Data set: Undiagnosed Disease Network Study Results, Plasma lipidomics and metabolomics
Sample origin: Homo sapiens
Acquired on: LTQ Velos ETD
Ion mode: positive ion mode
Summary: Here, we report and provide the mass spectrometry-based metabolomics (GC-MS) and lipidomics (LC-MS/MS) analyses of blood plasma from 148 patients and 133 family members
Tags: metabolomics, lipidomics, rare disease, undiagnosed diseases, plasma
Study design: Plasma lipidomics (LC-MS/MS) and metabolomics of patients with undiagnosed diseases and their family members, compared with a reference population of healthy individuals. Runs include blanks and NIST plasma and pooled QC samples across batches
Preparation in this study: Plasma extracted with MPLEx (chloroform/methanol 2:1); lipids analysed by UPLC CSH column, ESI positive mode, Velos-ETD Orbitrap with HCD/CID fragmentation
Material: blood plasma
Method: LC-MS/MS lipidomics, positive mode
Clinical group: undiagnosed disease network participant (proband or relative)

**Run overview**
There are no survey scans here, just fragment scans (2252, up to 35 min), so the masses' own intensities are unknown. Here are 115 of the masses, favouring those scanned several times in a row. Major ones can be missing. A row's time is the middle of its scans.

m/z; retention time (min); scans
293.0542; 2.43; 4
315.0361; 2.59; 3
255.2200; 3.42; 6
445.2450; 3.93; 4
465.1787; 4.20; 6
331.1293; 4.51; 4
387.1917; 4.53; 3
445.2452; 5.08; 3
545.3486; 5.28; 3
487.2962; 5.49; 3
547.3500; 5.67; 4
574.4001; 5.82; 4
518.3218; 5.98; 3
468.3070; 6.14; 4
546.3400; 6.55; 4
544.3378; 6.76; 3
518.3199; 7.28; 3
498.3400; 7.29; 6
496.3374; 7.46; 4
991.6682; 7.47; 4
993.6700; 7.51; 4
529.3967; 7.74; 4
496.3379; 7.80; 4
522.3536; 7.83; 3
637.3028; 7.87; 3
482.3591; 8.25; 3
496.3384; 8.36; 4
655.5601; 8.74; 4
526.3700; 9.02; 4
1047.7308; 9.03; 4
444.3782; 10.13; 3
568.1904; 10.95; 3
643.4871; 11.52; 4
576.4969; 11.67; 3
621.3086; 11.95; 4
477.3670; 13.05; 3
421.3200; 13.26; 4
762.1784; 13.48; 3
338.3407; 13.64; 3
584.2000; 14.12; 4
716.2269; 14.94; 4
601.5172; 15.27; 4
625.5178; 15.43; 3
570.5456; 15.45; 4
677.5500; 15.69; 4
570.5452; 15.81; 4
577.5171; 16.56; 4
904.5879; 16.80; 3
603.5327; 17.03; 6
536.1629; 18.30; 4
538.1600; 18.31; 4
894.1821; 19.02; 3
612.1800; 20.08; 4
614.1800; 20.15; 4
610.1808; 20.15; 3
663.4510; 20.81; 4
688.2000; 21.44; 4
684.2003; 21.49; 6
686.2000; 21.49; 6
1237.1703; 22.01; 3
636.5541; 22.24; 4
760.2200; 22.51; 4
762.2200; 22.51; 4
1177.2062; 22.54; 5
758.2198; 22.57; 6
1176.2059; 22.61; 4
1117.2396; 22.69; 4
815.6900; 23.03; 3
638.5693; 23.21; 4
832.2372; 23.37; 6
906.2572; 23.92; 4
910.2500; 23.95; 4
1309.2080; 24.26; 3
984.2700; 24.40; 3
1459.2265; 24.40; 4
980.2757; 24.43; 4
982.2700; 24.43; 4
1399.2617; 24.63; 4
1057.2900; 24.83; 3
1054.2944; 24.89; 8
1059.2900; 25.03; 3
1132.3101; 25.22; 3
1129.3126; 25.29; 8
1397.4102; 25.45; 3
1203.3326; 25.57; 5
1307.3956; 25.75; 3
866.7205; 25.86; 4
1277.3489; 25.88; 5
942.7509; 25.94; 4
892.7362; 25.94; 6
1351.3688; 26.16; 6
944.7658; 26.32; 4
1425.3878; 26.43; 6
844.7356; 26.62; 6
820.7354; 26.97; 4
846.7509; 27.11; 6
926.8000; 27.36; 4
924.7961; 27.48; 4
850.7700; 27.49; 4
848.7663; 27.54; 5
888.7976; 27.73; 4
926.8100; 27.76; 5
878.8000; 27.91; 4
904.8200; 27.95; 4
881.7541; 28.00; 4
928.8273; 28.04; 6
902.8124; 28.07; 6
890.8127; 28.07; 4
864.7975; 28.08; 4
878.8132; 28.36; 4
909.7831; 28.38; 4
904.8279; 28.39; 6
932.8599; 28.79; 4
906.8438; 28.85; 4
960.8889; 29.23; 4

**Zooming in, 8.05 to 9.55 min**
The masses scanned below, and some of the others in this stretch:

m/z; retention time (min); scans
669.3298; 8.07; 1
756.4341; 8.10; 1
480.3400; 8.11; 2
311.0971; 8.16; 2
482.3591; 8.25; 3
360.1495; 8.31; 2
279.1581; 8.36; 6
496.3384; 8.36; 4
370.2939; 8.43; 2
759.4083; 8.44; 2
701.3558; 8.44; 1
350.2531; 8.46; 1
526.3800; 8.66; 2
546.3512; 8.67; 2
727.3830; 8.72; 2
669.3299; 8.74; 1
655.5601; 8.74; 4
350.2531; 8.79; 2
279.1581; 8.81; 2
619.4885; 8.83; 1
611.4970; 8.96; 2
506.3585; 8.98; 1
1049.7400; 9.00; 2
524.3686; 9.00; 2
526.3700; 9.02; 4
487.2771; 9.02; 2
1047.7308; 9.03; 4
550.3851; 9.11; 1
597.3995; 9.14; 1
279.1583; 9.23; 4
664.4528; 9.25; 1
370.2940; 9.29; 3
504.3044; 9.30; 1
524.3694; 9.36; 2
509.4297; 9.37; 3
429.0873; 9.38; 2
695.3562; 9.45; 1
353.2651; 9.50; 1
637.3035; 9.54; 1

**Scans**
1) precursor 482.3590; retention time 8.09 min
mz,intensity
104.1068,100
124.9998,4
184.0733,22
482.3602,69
Probably LPC O-16:0, C24H52NO6P, as [M+H]+. Confidence 0.84.
Annotated peaks: 104.1068 = C5H14NO+; 124.9998 = C2H6O4P+; 184.0733 = C5H15NO4P+; 482.3602 = precursor

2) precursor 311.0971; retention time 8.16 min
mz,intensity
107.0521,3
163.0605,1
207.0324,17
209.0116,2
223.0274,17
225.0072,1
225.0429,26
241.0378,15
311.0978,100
Reads as siloxane background ion. Confidence 0.95.

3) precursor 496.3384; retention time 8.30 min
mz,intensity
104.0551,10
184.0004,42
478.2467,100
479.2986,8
The ion is C24H51NO7P+. A better scan would help confirm this. Much of the strong signal is not assigned to this ion.

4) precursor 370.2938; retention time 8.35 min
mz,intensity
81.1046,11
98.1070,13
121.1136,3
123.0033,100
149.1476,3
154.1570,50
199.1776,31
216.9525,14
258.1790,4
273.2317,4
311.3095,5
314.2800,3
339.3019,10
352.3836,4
Best ion formula, uncertain: C21H40NO4+. Much of the strong signal is not assigned to this ion.

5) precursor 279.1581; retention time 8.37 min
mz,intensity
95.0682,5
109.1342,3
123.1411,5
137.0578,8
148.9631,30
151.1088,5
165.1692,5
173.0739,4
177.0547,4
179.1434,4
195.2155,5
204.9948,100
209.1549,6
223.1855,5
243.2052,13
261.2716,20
Best ion formula, uncertain: C16H23O4+. Much of the strong signal is not assigned to this ion.

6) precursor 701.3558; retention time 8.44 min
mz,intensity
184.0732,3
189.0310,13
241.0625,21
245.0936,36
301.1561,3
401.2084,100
Best ion formula, uncertain: C35H59O10P2+. Confidence 0.75.
Annotated peaks: 189.0310 = C7H10O4P+; 241.0625 = C11H14O4P+; 245.0936 = C11H18O4P+; 401.2084 = C20H34O6P+

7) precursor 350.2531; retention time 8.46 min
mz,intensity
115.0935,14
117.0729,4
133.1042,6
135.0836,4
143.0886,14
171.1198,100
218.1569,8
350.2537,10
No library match. Tentative formulas, best first: C18H40NOS2+ 0.20.

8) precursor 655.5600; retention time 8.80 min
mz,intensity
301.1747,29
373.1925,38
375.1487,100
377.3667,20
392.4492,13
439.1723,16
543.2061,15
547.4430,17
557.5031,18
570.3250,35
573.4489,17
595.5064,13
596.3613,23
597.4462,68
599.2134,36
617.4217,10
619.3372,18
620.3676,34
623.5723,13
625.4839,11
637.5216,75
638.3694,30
Best ion formula, uncertain: C38H75N2O6+. A better scan would help confirm this.

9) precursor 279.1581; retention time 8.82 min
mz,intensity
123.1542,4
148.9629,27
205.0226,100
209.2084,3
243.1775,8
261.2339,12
The ion is C16H23O4+. A better scan would help confirm this. Much of the strong signal is not assigned to this ion.

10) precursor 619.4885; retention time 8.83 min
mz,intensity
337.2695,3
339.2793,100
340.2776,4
Best ion formula, uncertain: C36H68NaO6+. A better scan would help confirm this. Much of the strong signal is not assigned to this ion.

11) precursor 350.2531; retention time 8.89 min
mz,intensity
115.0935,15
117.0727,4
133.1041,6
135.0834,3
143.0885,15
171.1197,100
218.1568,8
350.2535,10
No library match. Tentative formulas, best first: C18H40NOS2+ 0.16.

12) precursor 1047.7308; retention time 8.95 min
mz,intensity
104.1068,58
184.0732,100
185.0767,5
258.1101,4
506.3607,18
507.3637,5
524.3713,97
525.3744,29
The ion is C52H109N2O14P2+. Confidence 0.99. Class: Glycerophospholipids.
Annotated peaks: 104.1068 = C5H14NO+; 184.0732 = C5H15NO4P+

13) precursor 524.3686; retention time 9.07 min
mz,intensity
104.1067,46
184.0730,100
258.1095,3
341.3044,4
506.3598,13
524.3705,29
lysophosphatidylcholine; LPC 18:0; C26H54NO7P; [M+H]+. Branching and the place of the chain on the backbone are not determined.
Annotated peaks: 104.1067 = C5H14NO+; 184.0730 = C5H15NO4P+; 506.3598 = C26H53NO6P+ (H2O lost); 524.3705 = precursor

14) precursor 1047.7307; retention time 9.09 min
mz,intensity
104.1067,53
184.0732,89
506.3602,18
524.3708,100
Comes out with scan 13, and the two masses fit one molecule, C26H54NO7P, as [M+H]+ there and [2M+H]+ here. The ion is then C52H109N2O14P2+.
Annotated peaks: 104.1067 = C5H14NO+; 184.0732 = C5H15NO4P+

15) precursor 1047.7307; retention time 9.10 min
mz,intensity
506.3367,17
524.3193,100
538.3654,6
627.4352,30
Appears at about the same time as scan 13, and the two masses fit one molecule, C26H54NO7P, as [M+H]+ there and [2M+H]+ here. That would make the ion C52H109N2O14P2+.

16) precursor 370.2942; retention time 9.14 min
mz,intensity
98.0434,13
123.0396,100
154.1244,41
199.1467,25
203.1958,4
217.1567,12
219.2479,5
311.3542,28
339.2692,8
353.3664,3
Best ion formula, uncertain: C21H40NO4+. A better scan would help confirm this. Much of the strong signal is not assigned to this ion.

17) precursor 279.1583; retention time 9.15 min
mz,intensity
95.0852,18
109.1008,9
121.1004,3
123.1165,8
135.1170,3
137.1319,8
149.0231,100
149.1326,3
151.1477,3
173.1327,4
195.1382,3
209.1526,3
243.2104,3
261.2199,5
Likely formula C16H22O4 ([M+H]+, ion C16H23O4+). Confidence 0.95. Class: Benzene and substituted derivatives.
Annotated peaks: 95.0852 = C7H11+ (C9H12O4 lost); 109.1008 = C8H13+ (C8H10O4 lost); 123.1165 = C9H15+ (C7H8O4 lost); 137.1319 = C10H17+ (C6H6O4 lost); 149.0231 = C8H5O3+ (C8H18O lost)

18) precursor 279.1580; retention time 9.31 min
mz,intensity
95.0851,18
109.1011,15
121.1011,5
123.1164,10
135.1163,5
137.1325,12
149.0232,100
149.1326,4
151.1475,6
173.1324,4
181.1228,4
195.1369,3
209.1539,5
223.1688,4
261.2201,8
Likely formula C16H22O4 ([M+H]+, ion C16H23O4+). Confidence 0.94. Class: Benzene and substituted derivatives.
Annotated peaks: 95.0851 = C7H11+ (C9H12O4 lost); 109.1011 = C8H13+ (C8H10O4 lost); 121.1011 = C9H13+ (C7H10O4 lost); 123.1164 = C9H15+ (C7H8O4 lost); 135.1163 = C10H15+ (C6H8O4 lost); 137.1325 = C10H17+ (C6H6O4 lost); 149.0232 = C8H5O3+ (C8H18O lost); 151.1475 = C11H19+ (C5H4O4 lost); 209.1539 = C13H21O2+ (C3H2O2 lost)

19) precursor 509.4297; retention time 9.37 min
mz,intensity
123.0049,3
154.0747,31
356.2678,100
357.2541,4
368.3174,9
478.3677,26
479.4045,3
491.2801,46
Best ion formula, uncertain: C30H57N2O4+. A better scan would help confirm this.

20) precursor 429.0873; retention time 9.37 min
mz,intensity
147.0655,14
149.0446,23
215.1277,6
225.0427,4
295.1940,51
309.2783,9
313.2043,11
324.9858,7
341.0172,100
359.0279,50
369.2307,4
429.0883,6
Reads as siloxane background ion. Confidence 0.95.

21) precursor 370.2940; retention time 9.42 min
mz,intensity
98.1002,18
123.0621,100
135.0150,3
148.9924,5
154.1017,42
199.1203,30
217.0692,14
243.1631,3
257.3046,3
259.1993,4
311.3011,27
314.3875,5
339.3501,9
Best ion formula, uncertain: C21H40NO4+. A better scan would help confirm this. Much of the strong signal is not assigned to this ion.

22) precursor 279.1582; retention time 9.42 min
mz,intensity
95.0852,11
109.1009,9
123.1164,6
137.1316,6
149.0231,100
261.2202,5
[M+H]+ of C16H22O4; a weak lead is Dibutyl phthalate, CCCCOC(=O)c1ccccc1C(=O)OCCCC or something close to it. Confidence 0.51. Class: Benzene and substituted derivatives.
Annotated peaks: 95.0852 = C7H11+ (C9H12O4 lost); 109.1009 = C8H13+ (C8H10O4 lost); 123.1164 = C9H15+ (C7H8O4 lost); 137.1316 = C10H17+ (C6H6O4 lost); 149.0231 = C8H5O3+ (C8H18O lost)

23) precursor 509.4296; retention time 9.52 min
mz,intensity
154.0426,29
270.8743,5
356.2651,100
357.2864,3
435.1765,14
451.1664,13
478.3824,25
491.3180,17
Best ion formula, uncertain: C30H57N2O4+. A better scan would help confirm this. Confidence 0.80.
Structure candidates for C30H56N2O4 [M+H]+, most likely first: Bis(1,2,2,6,6-pentamethyl-4-piperidyl) sebacate, CN1C(C)(C)CC(OC(=O)CCCCCCCCC(=O)OC2CC(C)(C)N(C)C(C)(C)C2)CC1(C)C, p=0.37; bis(1,2,2,5,5-pentamethylpiperidin-4-yl) decanedioate, CN1CC(C)(C)C(OC(=O)CCCCCCCCC(=O)OC2CC(C)(C)N(C)CC2(C)C)CC1(C)C, p=0.05; CN1C(OC(=O)C(CCCCCCCC(=O)O)C2CCC(C)(C)C(C)(C)N2C)CCC(C)(C)C1(C)C, p=0.04; CN1CCC(OC(=O)C(CCCCCCCC(=O)O)C2CCN(C)C(C)(C)C2(C)C)C(C)(C)C1(C)C, p=0.04; none of these, p=0.50

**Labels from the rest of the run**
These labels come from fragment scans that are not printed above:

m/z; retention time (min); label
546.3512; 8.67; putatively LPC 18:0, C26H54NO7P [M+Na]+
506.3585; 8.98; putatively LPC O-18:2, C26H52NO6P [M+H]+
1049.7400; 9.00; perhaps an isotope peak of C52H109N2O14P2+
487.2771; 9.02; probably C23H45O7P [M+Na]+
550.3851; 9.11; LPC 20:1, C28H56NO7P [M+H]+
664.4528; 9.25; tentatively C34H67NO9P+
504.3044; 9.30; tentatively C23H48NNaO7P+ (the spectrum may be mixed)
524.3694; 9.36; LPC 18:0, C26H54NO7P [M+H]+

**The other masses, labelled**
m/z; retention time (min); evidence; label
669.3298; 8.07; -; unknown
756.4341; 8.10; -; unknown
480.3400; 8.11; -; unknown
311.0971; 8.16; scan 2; probably a siloxane background ion
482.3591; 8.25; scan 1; likely LPC O-16:0, C24H52NO6P [M+H]+
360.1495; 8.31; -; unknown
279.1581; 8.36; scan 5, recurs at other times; tentatively C16H23O4+ (the spectrum may be mixed) (perhaps background, or a peak's tail)
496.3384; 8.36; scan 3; probably C24H51NO7P+ (the spectrum may be mixed)
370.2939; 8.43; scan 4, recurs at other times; tentatively C21H40NO4+ (the spectrum may be mixed) (perhaps background, or a peak's tail)
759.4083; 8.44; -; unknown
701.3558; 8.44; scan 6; tentatively C35H59O10P2+
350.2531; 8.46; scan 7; unknown
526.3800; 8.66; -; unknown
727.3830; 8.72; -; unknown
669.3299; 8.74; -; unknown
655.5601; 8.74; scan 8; tentatively C38H75N2O6+
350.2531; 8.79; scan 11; unknown
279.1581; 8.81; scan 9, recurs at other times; probably C16H23O4+ (the spectrum may be mixed) (perhaps background, or a peak's tail)
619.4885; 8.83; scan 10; tentatively C36H68NaO6+ (the spectrum may be mixed)
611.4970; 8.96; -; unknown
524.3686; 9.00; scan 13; LPC 18:0, C26H54NO7P [M+H]+
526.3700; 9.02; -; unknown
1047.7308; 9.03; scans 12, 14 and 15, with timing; probably [2M+H]+ of the molecule that gives 524.3686 (LPC 18:0)
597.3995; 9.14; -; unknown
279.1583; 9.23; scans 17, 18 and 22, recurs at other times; tentatively Dibutyl phthalate or an isomer, C16H22O4 [M+H]+, usually a lab contaminant (perhaps background, or a peak's tail)
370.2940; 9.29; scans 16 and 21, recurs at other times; tentatively C21H40NO4+ (the spectrum may be mixed) (perhaps background, or a peak's tail)
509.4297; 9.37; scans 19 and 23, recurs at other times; tentatively C30H57N2O4+ (perhaps background, or a peak's tail)
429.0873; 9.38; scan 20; probably a siloxane background ion
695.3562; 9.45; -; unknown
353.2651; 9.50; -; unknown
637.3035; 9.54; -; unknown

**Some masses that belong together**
- At 9.00 min, 2 masses probably come from one molecule, LPC 18:0 (C26H54NO7P): 524.3686 [M+H]+ and 1047.7308 [2M+H]+.